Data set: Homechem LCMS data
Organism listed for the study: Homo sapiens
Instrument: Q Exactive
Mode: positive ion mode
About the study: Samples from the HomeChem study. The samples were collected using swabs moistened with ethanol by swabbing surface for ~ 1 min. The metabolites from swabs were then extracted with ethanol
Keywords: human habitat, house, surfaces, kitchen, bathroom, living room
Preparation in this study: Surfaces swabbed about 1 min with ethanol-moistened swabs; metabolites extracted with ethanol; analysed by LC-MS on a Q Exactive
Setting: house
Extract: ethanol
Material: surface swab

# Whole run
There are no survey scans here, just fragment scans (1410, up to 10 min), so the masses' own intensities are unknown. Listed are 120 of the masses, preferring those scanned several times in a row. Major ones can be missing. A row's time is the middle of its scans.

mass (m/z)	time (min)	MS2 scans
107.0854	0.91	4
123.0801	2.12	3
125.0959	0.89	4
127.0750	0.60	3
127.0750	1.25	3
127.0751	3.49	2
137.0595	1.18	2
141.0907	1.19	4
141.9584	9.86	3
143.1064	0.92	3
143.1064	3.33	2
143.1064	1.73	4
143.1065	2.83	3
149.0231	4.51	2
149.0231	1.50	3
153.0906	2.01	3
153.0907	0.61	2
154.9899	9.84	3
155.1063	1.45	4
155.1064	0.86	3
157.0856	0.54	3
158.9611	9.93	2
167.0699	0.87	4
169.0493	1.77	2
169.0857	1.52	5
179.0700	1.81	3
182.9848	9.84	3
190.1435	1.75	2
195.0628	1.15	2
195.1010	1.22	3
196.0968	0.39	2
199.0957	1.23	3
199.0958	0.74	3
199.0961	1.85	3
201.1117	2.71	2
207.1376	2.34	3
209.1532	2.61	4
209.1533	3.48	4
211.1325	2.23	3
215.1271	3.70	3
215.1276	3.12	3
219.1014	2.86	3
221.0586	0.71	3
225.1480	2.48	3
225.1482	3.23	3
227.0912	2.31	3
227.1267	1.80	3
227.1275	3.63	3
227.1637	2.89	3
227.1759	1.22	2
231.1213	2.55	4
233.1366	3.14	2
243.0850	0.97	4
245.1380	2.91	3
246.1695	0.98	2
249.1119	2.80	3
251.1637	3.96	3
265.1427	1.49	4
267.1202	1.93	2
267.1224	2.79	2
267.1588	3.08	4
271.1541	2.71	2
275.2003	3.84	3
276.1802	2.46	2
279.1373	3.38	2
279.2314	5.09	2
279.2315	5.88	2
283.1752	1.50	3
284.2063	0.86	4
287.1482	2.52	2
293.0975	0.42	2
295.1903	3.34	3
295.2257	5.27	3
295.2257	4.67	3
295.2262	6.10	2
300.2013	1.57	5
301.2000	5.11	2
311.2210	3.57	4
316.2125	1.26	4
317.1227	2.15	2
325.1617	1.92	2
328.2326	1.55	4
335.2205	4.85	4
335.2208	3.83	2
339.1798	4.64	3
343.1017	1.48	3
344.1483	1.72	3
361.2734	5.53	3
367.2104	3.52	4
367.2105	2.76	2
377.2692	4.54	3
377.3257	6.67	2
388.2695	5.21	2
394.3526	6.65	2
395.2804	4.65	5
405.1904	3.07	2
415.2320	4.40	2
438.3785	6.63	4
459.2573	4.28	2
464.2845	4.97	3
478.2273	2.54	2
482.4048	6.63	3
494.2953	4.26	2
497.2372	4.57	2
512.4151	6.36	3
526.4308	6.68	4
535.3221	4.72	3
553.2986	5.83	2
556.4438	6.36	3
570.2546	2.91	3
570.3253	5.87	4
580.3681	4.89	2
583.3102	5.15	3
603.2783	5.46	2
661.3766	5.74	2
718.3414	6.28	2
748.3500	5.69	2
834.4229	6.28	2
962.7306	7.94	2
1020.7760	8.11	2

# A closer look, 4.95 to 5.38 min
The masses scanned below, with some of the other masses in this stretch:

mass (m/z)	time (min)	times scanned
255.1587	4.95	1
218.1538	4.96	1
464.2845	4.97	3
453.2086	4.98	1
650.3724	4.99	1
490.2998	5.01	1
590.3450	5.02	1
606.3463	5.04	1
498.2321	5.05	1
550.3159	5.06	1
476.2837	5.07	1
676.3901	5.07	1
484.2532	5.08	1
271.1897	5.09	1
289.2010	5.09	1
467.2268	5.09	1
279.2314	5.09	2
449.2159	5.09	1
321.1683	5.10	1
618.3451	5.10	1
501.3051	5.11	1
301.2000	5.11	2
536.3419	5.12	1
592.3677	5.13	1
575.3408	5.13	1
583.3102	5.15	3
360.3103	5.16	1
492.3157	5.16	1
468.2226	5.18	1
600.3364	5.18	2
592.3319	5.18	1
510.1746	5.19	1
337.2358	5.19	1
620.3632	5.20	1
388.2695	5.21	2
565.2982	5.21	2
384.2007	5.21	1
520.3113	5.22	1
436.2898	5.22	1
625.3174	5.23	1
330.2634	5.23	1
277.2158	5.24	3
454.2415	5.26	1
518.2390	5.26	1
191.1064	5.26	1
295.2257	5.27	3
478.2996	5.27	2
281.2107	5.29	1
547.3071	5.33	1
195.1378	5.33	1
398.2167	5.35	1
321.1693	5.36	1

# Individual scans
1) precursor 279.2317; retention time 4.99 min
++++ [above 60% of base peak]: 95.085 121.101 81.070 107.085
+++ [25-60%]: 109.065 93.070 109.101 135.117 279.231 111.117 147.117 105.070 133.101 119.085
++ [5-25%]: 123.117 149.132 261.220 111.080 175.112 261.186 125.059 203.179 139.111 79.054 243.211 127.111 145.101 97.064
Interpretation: Ion formula C18H31O2+; adduct and structure open. Estimated probability 1.00.
Peak assignments:
  79.054: C6H7+
  81.070: C6H9+
  93.070: C7H9+
  95.085: C7H11+
  97.064: C6H9O+
  105.070: C8H9+
  107.085: C8H11+
  109.065: C7H9O+
  109.101: C8H13+
  111.080: C7H11O+
  111.117: C8H15+
  119.085: C9H11+
  121.101: C9H13+
  123.117: C9H15+
  125.059: C7H9O2+
  127.111: C8H15O+
  133.101: C10H13+
  135.117: C10H15+
  139.111: C9H15O+
  145.101: C11H13+
  147.117: C11H15+
  149.132: C11H17+
  203.179: C15H23+ (C3H8O2 lost)
  243.211: C18H27+ (2 H2O lost)
  261.220: C18H29O+ (H2O lost)
  279.231: precursor

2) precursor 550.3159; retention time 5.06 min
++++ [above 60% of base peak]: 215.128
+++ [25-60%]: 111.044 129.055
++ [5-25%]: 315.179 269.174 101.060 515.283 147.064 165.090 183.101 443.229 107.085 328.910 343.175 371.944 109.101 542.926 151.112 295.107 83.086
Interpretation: Ranked ion formulas (unconfirmed): C33H44NO6+ 0.63. Under C33H44NO6+: assigned ions: 315.179 C16H27O6+, 269.174 C15H25O4+, 215.128 C11H19O4+, 183.101 C10H15O3+, 165.090 C10H13O2+, 151.112 C10H15O+, 147.064 C6H11O4+, 129.055 C6H9O3+, 111.044 C6H7O2+, 109.101 C8H13+, 107.085 C8H11+, 101.060 C5H9O2+, 83.086 C6H11+. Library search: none.

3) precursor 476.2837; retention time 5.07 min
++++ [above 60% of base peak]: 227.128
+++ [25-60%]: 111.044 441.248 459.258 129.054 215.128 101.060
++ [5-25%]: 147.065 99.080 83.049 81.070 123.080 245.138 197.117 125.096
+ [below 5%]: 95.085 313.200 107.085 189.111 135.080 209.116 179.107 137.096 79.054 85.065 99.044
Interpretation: Mass differences fit NH3 to 459.258, H2O + NH3 to 441.248. Ranked ion formulas (unconfirmed): C23H42NO9+ 0.77. If right, neutral C23H38O9, [M+NH4]+. Under C23H42NO9+: peaks explained: 459.258 C23H39O9+, 441.248 C23H37O8+, 245.138 C12H21O5+, 227.128 C12H19O4+, 215.128 C11H19O4+, 197.117 C11H17O3+, 147.065 C6H11O4+, 129.054 C6H9O3+, 125.096 C8H13O+, 123.080 C8H11O+, 111.044 C6H7O2+, 101.060 C5H9O2+, 99.080 C6H11O+, 83.049 C5H7O+, 81.070 C6H9+. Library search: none.

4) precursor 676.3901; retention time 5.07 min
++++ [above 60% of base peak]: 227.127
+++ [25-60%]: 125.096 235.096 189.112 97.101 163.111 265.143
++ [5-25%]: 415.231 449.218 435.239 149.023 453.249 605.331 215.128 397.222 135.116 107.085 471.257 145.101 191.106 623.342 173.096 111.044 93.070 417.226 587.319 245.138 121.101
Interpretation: By mass alone: 163.111 C11H15O+, 145.101 C11H13+, 135.116 C10H15+, 125.096 C8H13O+, 121.101 C9H13+, 111.044 C6H7O2+, 107.085 C8H11+, 97.101 C7H13+, 93.070 C7H9+. No formula scored well. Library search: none.

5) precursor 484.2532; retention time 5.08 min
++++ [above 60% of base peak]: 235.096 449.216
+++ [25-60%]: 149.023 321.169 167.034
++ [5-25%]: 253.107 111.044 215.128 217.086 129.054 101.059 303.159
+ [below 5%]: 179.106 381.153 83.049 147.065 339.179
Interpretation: Ion C24H38NO9+, likely [M+NH4]+ of C24H34O9; structure open. Estimated probability 0.96. Class: Carboxylic acids and derivatives.
Peak assignments:
  101.059: C5H9O2+
  111.044: C6H7O2+
  129.054: C6H9O3+
  149.023: C8H5O3+
  167.034: C8H7O4+
  179.106: C11H15O2+
  215.128: C11H19O4+
  217.086: C13H13O3+
  235.096: C13H15O4+
  253.107: C13H17O5+
  303.159: C18H23O4+
  321.169: C18H25O5+
  449.216: C24H33O8+ (H2O + NH3 lost)

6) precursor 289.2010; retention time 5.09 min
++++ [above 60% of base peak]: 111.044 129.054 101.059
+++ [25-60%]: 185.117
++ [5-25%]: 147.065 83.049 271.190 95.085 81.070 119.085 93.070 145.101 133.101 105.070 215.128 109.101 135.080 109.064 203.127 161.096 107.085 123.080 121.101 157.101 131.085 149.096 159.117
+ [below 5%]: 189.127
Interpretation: Ion C15H29O5+, likely [M+H]+ of C15H28O5; structure open. Estimated probability 0.93.
Structure candidates for C15H28O5 [M+H]+, most likely first:
  6-(9-hydroxynonoxy)-6-oxohexanoic acid, O=C(O)CCCCC(=O)OCCCCCCCCCO 37%
  other 63%
Peak assignments:
  81.070: C6H9+
  83.049: C5H7O+
  93.070: C7H9+
  95.085: C7H11+
  101.059: C5H9O2+
  105.070: C8H9+
  107.085: C8H11+
  109.064: C7H9O+
  109.101: C8H13+
  111.044: C6H7O2+
  119.085: C9H11+
  121.101: C9H13+
  123.080: C8H11O+
  129.054: C6H9O3+
  131.085: C10H11+
  133.101: C10H13+
  135.080: C9H11O+
  145.101: C11H13+
  147.065: C6H11O4+
  149.096: C10H13O+
  157.101: C12H13+
  159.117: C12H15+
  185.117: C10H17O3+
  189.127: C13H17O+
  203.127: C10H19O4+ (C5H10O lost)
  215.128: C11H19O4+ (C4H10O lost)
  271.190: C15H27O4+ (H2O lost)

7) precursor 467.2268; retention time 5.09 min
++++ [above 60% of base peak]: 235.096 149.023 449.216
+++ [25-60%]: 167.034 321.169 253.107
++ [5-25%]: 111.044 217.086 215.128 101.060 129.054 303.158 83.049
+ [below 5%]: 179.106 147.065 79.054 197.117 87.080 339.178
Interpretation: Appears at about the same time as scan 5, and together they fit one molecule, C24H34O9, as [M+NH4]+ there and [M+H]+ here. That would make the ion C24H35O9+.
Peak assignments:
  83.049: C5H7O+
  101.060: C5H9O2+
  111.044: C6H7O2+
  129.054: C6H9O3+
  149.023: C8H5O3+
  167.034: C8H7O4+
  179.106: C11H15O2+
  215.128: C11H19O4+
  217.086: C13H13O3+
  235.096: C13H15O4+
  253.107: C13H17O5+
  303.158: C18H23O4+
  321.169: C18H25O5+
  449.216: C24H33O8+ (H2O lost)

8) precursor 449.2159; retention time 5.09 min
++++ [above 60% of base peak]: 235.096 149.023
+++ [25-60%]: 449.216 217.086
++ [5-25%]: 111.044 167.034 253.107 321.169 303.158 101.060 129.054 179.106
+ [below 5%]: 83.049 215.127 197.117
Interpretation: Appears at about the same time as scan 5, and together they fit one molecule, C24H34O9, as [M+NH4]+ there and [M+H-H2O]+ here. The ion is then C24H33O8+.
Peak assignments:
  83.049: C5H7O+
  101.060: C5H9O2+
  111.044: C6H7O2+
  129.054: C6H9O3+
  149.023: C8H5O3+
  167.034: C8H7O4+
  179.106: C11H15O2+
  215.127: C11H19O4+
  217.086: C13H13O3+
  235.096: C13H15O4+
  253.107: C13H17O5+
  303.158: C18H23O4+
  321.169: C18H25O5+
  449.216: precursor

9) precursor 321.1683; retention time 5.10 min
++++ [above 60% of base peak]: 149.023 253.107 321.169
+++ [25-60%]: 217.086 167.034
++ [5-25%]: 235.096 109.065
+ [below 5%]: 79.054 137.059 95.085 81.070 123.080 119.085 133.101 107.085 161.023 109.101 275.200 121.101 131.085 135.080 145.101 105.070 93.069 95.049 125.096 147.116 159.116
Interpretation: Best ion formula, uncertain: C18H25O5+. Estimated probability 0.89.
Peak assignments:
  79.054: C6H7+
  109.065: C7H9O+
  137.059: C8H9O2+
  149.023: C8H5O3+
  167.034: C8H7O4+
  217.086: C13H13O3+
  235.096: C13H15O4+ (C5H10O lost)
  253.107: C13H17O5+ (C5H8 lost)
  321.169: precursor

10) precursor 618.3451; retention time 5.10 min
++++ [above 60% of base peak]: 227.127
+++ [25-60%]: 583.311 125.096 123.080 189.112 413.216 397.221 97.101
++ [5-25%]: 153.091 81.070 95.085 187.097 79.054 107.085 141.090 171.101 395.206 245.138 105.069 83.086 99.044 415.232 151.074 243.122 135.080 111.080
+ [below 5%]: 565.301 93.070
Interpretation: Best ion formula, uncertain: C30H52NO12+. Another ion of the same compound would help confirm this. Estimated probability 0.54.
Peak assignments:
  79.054: C6H7+
  81.070: C6H9+
  83.086: C6H11+
  93.070: C7H9+
  95.085: C7H11+
  97.101: C7H13+
  99.044: C5H7O2+
  105.069: C8H9+
  107.085: C8H11+
  111.080: C7H11O+
  123.080: C8H11O+
  125.096: C8H13O+
  135.080: C9H11O+
  141.090: C8H13O2+
  151.074: C9H11O2+
  153.091: C9H13O2+
  171.101: C9H15O3+
  187.097: C9H15O4+
  189.112: C9H17O4+
  227.127: C12H19O4+
  243.122: C12H19O5+
  245.138: C12H21O5+
  395.206: C21H31O7+
  397.221: C21H33O7+
  413.216: C21H33O8+
  415.232: C21H35O8+
  565.301: C30H45O10+ (2 H2O + NH3 lost)
  583.311: C30H47O11+ (H2O + NH3 lost)

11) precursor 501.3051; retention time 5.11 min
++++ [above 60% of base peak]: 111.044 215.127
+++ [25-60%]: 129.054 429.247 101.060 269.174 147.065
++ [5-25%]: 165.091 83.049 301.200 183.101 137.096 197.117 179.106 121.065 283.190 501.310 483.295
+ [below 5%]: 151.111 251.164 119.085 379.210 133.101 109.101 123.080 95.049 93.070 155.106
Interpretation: Ion formula C26H45O9+; adduct and structure open. Estimated probability 0.93.
Peak assignments:
  83.049: C5H7O+
  101.060: C5H9O2+
  111.044: C6H7O2+
  121.065: C8H9O+
  129.054: C6H9O3+
  137.096: C9H13O+
  147.065: C6H11O4+
  151.111: C10H15O+
  165.091: C10H13O2+
  179.106: C11H15O2+
  183.101: C10H15O3+
  197.117: C11H17O3+
  215.127: C11H19O4+
  251.164: C15H23O3+
  269.174: C15H25O4+
  283.190: C16H27O4+
  301.200: C16H29O5+
  429.247: C22H37O8+ (C4H8O lost)
  483.295: C26H43O8+ (H2O lost)
  501.310: precursor

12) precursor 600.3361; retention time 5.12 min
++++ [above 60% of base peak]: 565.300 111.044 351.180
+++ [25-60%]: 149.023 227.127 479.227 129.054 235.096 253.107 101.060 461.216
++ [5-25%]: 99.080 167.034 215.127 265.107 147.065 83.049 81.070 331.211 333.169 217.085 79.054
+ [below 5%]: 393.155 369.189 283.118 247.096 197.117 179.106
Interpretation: Ion C30H50NO11+, likely [M+NH4]+ of C30H46O11; structure open. Estimated probability 0.78. Class: Benzene and substituted derivatives.
Peak assignments:
  79.054: C6H7+
  81.070: C6H9+
  83.049: C5H7O+
  99.080: C6H11O+
  101.060: C5H9O2+
  111.044: C6H7O2+
  129.054: C6H9O3+
  147.065: C6H11O4+
  149.023: C8H5O3+
  167.034: C8H7O4+
  215.127: C11H19O4+
  217.085: C13H13O3+
  227.127: C12H19O4+
  235.096: C13H15O4+
  253.107: C13H17O5+
  265.107: C14H17O5+
  283.118: C14H19O6+
  331.211: C17H31O6+
  333.169: C19H25O5+
  351.180: C19H27O6+
  369.189: C19H29O7+
  565.300: C30H45O10+ (H2O + NH3 lost)

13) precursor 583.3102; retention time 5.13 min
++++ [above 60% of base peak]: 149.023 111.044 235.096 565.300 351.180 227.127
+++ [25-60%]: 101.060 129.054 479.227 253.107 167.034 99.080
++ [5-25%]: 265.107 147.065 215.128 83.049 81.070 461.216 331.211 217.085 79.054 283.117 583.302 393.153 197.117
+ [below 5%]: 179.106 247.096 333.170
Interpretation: Comes out with scan 12, and together they fit one molecule, C30H46O11, as [M+NH4]+ there and [M+H]+ here. So this ion is probably C30H47O11+.
Peak assignments:
  79.054: C6H7+
  81.070: C6H9+
  83.049: C5H7O+
  99.080: C6H11O+
  101.060: C5H9O2+
  111.044: C6H7O2+
  129.054: C6H9O3+
  147.065: C6H11O4+
  149.023: C8H5O3+
  167.034: C8H7O4+
  179.106: C11H15O2+
  197.117: C11H17O3+
  215.128: C11H19O4+
  217.085: C13H13O3+
  227.127: C12H19O4+
  235.096: C13H15O4+
  247.096: C14H15O4+
  253.107: C13H17O5+
  265.107: C14H17O5+
  283.117: C14H19O6+
  331.211: C17H31O6+
  333.170: C19H25O5+
  351.180: C19H27O6+
  393.153: C20H25O8+
  479.227: C25H35O9+
  565.300: C30H45O10+ (H2O lost)

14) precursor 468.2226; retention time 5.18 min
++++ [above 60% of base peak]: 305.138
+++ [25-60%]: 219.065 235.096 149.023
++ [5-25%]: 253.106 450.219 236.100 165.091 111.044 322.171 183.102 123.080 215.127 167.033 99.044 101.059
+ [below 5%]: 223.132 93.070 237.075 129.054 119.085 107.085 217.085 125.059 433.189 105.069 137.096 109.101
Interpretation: Best ion formula, uncertain: C23H34NO9+. Estimated probability 0.60.
Peak assignments:
  93.070: C7H9+
  99.044: C5H7O2+
  101.059: C5H9O2+
  107.085: C8H11+
  111.044: C6H7O2+
  119.085: C9H11+
  123.080: C8H11O+
  129.054: C6H9O3+
  149.023: C8H5O3+
  165.091: C10H13O2+
  167.033: C8H7O4+
  183.102: C10H15O3+
  215.127: C11H19O4+
  217.085: C13H13O3+
  219.065: C12H11O4+
  223.132: C13H19O3+
  235.096: C13H15O4+
  237.075: C12H13O5+
  253.106: C13H17O5+
  305.138: C17H21O5+

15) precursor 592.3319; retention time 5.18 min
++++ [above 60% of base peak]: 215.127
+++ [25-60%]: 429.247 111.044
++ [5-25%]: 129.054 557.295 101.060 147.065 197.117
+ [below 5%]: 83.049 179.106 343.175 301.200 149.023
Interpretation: Ion C28H50NO12+, likely [M+NH4]+ of C28H46O12; structure open. Estimated probability 0.95.
Structure candidates for C28H46O12 [M+NH4]+, most likely first:
  CC(C)(COC(=O)CCCCC(=O)O)COC(=O)CCCCC(=O)OCC(C)(C)COC(=O)CCCCC(=O)O (in silico) 22%
  other 78%
Peak assignments:
  101.060: C5H9O2+
  111.044: C6H7O2+
  129.054: C6H9O3+
  147.065: C6H11O4+
  197.117: C11H17O3+
  215.127: C11H19O4+
  429.247: C22H37O8+
  557.295: C28H45O11+ (H2O + NH3 lost)

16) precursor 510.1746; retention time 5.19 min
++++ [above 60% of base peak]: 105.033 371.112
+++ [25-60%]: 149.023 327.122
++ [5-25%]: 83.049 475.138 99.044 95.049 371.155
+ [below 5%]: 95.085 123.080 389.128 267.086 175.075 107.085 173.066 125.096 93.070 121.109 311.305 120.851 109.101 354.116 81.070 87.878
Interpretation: Best ion formula, uncertain: C27H28NO9+. Estimated probability 0.84.
Structure candidates for C27H24O9 [M+NH4]+, most likely first:
  O=C(OC1C(O)C(O)C(OC(=O)c2ccccc2)C(OC(=O)c2ccccc2)C1O)c1ccccc1 15%
  O=C(OCC(OC(=O)c1ccccc1)C1OC(O)C(O)C1OC(=O)c1ccccc1)c1ccccc1 10%
  other 75%
Peak assignments:
  83.049: C5H7O+
  95.049: C6H7O+
  95.085: C7H11+
  99.044: C5H7O2+
  105.033: C7H5O+
  123.080: C8H11O+
  149.023: C8H5O3+
  267.086: C13H15O6+
  327.122: C19H19O5+
  371.112: C20H19O7+
  475.138: C27H23O8+ (H2O + NH3 lost)

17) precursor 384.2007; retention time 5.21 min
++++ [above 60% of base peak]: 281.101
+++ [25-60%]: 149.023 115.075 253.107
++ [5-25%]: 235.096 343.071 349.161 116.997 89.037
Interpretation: Ranked ion formulas (unconfirmed): C19H30NO7+ 0.74. Under C19H30NO7+: assigned product ions: 281.101 C14H17O6+, 253.107 C13H17O5+, 235.096 C13H15O4+, 149.023 C8H5O3+, 115.075 C6H11O2+. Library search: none.

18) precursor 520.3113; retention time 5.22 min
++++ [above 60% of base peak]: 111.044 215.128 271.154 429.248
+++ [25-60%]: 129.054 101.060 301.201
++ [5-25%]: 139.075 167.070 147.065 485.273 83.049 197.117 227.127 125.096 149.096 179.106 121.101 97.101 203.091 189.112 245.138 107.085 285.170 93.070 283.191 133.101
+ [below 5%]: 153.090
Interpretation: Ion C25H46NO10+, likely [M+NH4]+ of C25H42O10; structure open. Estimated probability 0.99.
Peak assignments:
  83.049: C5H7O+
  93.070: C7H9+
  97.101: C7H13+
  101.060: C5H9O2+
  107.085: C8H11+
  111.044: C6H7O2+
  121.101: C9H13+
  125.096: C8H13O+
  129.054: C6H9O3+
  133.101: C10H13+
  139.075: C8H11O2+
  147.065: C6H11O4+
  149.096: C10H13O+
  153.090: C9H13O2+
  167.070: C9H11O3+
  179.106: C11H15O2+
  189.112: C9H17O4+
  197.117: C11H17O3+
  203.091: C9H15O5+
  215.128: C11H19O4+
  227.127: C12H19O4+
  245.138: C12H21O5+
  271.154: C14H23O5+
  283.191: C16H27O4+
  285.170: C15H25O5+
  301.201: C16H29O5+
  429.248: C22H37O8+ (C3H9NO2 lost)
  485.273: C25H41O9+ (H2O + NH3 lost)

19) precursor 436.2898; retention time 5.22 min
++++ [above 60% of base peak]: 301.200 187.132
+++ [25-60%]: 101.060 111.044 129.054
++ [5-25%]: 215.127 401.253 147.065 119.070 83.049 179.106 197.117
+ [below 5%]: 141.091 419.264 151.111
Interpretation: Ion C21H42NO8+, likely [M+NH4]+ of C21H38O8; structure open. Estimated probability 0.99. Class: Fatty Acyls.
Peak assignments:
  83.049: C5H7O+
  101.060: C5H9O2+
  111.044: C6H7O2+
  119.070: C5H11O3+
  129.054: C6H9O3+
  147.065: C6H11O4+
  179.106: C11H15O2+
  187.132: C10H19O3+
  197.117: C11H17O3+
  215.127: C11H19O4+
  301.200: C16H29O5+
  401.253: C21H37O7+ (H2O + NH3 lost)

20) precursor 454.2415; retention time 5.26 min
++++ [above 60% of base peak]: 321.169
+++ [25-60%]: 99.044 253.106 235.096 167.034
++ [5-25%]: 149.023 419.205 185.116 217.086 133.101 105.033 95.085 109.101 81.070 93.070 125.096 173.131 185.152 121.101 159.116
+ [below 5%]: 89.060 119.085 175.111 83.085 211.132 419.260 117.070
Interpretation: Mass differences fit H2O + NH3 to 419.205. By mass alone: 159.116 C12H15+, 133.101 C10H13+, 125.096 C8H13O+, 121.101 C9H13+, 109.101 C8H13+, 99.044 C5H7O2+, 95.085 C7H11+, 93.070 C7H9+, 81.070 C6H9+. Ranked ion formulas (unconfirmed): C23H36NO8+ 0.26. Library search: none.

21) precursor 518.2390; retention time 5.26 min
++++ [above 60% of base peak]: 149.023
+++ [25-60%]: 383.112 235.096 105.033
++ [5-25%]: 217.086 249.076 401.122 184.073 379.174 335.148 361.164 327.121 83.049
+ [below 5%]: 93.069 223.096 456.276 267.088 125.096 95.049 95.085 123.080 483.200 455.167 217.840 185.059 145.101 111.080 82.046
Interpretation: By mass alone: 83.049 C5H7O+. Ranked ion formulas (unconfirmed): C27H36NO9+ 0.28. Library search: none.

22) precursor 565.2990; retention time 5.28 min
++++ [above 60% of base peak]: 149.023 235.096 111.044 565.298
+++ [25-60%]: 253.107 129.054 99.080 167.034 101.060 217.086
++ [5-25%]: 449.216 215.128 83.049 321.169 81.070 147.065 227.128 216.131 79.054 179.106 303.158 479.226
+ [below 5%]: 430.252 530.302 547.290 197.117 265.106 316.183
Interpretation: Comes out with scan 12, and together they fit one molecule, C30H46O11, as [M+NH4]+ there and [M+H-H2O]+ here. The ion is then C30H45O10+.
Peak assignments:
  79.054: C6H7+
  81.070: C6H9+
  83.049: C5H7O+
  99.080: C6H11O+
  101.060: C5H9O2+
  111.044: C6H7O2+
  129.054: C6H9O3+
  147.065: C6H11O4+
  149.023: C8H5O3+
  167.034: C8H7O4+
  179.106: C11H15O2+
  215.128: C11H19O4+
  217.086: C13H13O3+
  227.128: C12H19O4+
  235.096: C13H15O4+
  253.107: C13H17O5+
  303.158: C18H23O4+
  321.169: C18H25O5+
  449.216: C24H33O8+
  479.226: C25H35O9+ (C5H10O lost)
  547.290: C30H43O9+ (H2O lost)
  565.298: precursor

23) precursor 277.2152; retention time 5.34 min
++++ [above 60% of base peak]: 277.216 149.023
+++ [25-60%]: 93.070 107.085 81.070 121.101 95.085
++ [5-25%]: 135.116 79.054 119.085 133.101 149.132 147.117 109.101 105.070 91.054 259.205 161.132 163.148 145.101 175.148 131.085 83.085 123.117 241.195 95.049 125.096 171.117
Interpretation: Ion formula C18H29O2+; adduct and structure open. Estimated probability 1.00.
Peak assignments:
  79.054: C6H7+
  81.070: C6H9+
  83.085: C6H11+
  91.054: C7H7+
  93.070: C7H9+
  95.049: C6H7O+
  95.085: C7H11+
  105.070: C8H9+
  107.085: C8H11+
  109.101: C8H13+
  119.085: C9H11+
  121.101: C9H13+
  123.117: C9H15+
  125.096: C8H13O+
  131.085: C10H11+
  133.101: C10H13+
  135.116: C10H15+
  145.101: C11H13+
  147.117: C11H15+
  149.132: C11H17+
  161.132: C12H17+
  163.148: C12H19+
  175.148: C13H19+
  241.195: C18H25+ (2 H2O lost)
  259.205: C18H27O+ (H2O lost)
  277.216: precursor

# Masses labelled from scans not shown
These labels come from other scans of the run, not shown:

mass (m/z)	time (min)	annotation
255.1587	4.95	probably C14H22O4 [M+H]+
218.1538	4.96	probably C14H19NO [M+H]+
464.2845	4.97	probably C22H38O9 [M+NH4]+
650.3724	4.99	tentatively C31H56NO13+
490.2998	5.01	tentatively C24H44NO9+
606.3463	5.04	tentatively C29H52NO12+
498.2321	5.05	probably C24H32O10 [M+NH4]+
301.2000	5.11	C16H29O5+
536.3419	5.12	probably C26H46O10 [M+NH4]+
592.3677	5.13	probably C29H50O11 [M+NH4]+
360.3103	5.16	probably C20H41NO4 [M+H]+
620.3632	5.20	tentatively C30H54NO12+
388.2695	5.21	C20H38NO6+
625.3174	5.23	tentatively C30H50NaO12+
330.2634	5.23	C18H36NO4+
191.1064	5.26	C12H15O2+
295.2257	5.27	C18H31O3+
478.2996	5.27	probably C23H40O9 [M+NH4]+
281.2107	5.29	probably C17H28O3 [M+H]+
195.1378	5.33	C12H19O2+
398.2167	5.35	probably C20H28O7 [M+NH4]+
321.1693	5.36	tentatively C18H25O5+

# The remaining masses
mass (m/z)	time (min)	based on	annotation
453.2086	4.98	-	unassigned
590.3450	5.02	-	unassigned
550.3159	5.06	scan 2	unassigned
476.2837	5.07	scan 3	unassigned
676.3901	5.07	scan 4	unassigned
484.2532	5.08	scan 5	probably C24H34O9 [M+NH4]+
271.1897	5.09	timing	probably [M+H-H2O]+ of the molecule that gives 289.2010 (C15H28O5)
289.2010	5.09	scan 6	probably C15H28O5 [M+H]+
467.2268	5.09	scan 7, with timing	probably [M+H]+ of the molecule that gives 484.2532 (C24H34O9)
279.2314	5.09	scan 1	C18H31O2+
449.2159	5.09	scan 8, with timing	probably [M+H-H2O]+ of the molecule that gives 484.2532 (C24H34O9)
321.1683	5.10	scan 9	tentatively C18H25O5+
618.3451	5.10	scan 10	tentatively C30H52NO12+
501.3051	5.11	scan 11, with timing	probably [M+H-H2O]+ of the molecule that gives 536.3419 (C26H46O10)
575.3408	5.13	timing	probably [M+H]+ of the molecule that gives 592.3677 (C29H50O11)
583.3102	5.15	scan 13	C30H47O11+
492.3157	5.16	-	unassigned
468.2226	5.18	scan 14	tentatively C23H34NO9+
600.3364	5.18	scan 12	probably C30H46O11 [M+NH4]+
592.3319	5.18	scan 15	probably C28H46O12 [M+NH4]+
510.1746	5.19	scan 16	tentatively C27H28NO9+
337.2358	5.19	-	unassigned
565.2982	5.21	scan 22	C30H45O10+
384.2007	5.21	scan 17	unassigned
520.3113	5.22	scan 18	probably C25H42O10 [M+NH4]+
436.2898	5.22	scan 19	probably C21H38O8 [M+NH4]+
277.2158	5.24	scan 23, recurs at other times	C18H29O2+ (perhaps background, or a peak's tail)
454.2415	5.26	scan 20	unassigned
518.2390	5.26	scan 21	unassigned
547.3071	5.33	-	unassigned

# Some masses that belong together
- At 5.08 min, 3 masses probably come from one molecule, C24H34O9: 484.2532 [M+NH4]+, 467.2268 [M+H]+ and 449.2159 [M+H-H2O]+.
- At 5.09 min, 2 masses probably come from one molecule, C15H28O5: 289.2010 [M+H]+ and 271.1897 [M+H-H2O]+.
- At 5.12 min, 2 masses probably come from one molecule, C26H46O10: 536.3419 [M+NH4]+ and 501.3051 [M+H-H2O]+.
- At 5.13 min, 2 masses probably come from one molecule, C29H50O11: 592.3677 [M+NH4]+ and 575.3408 [M+H]+.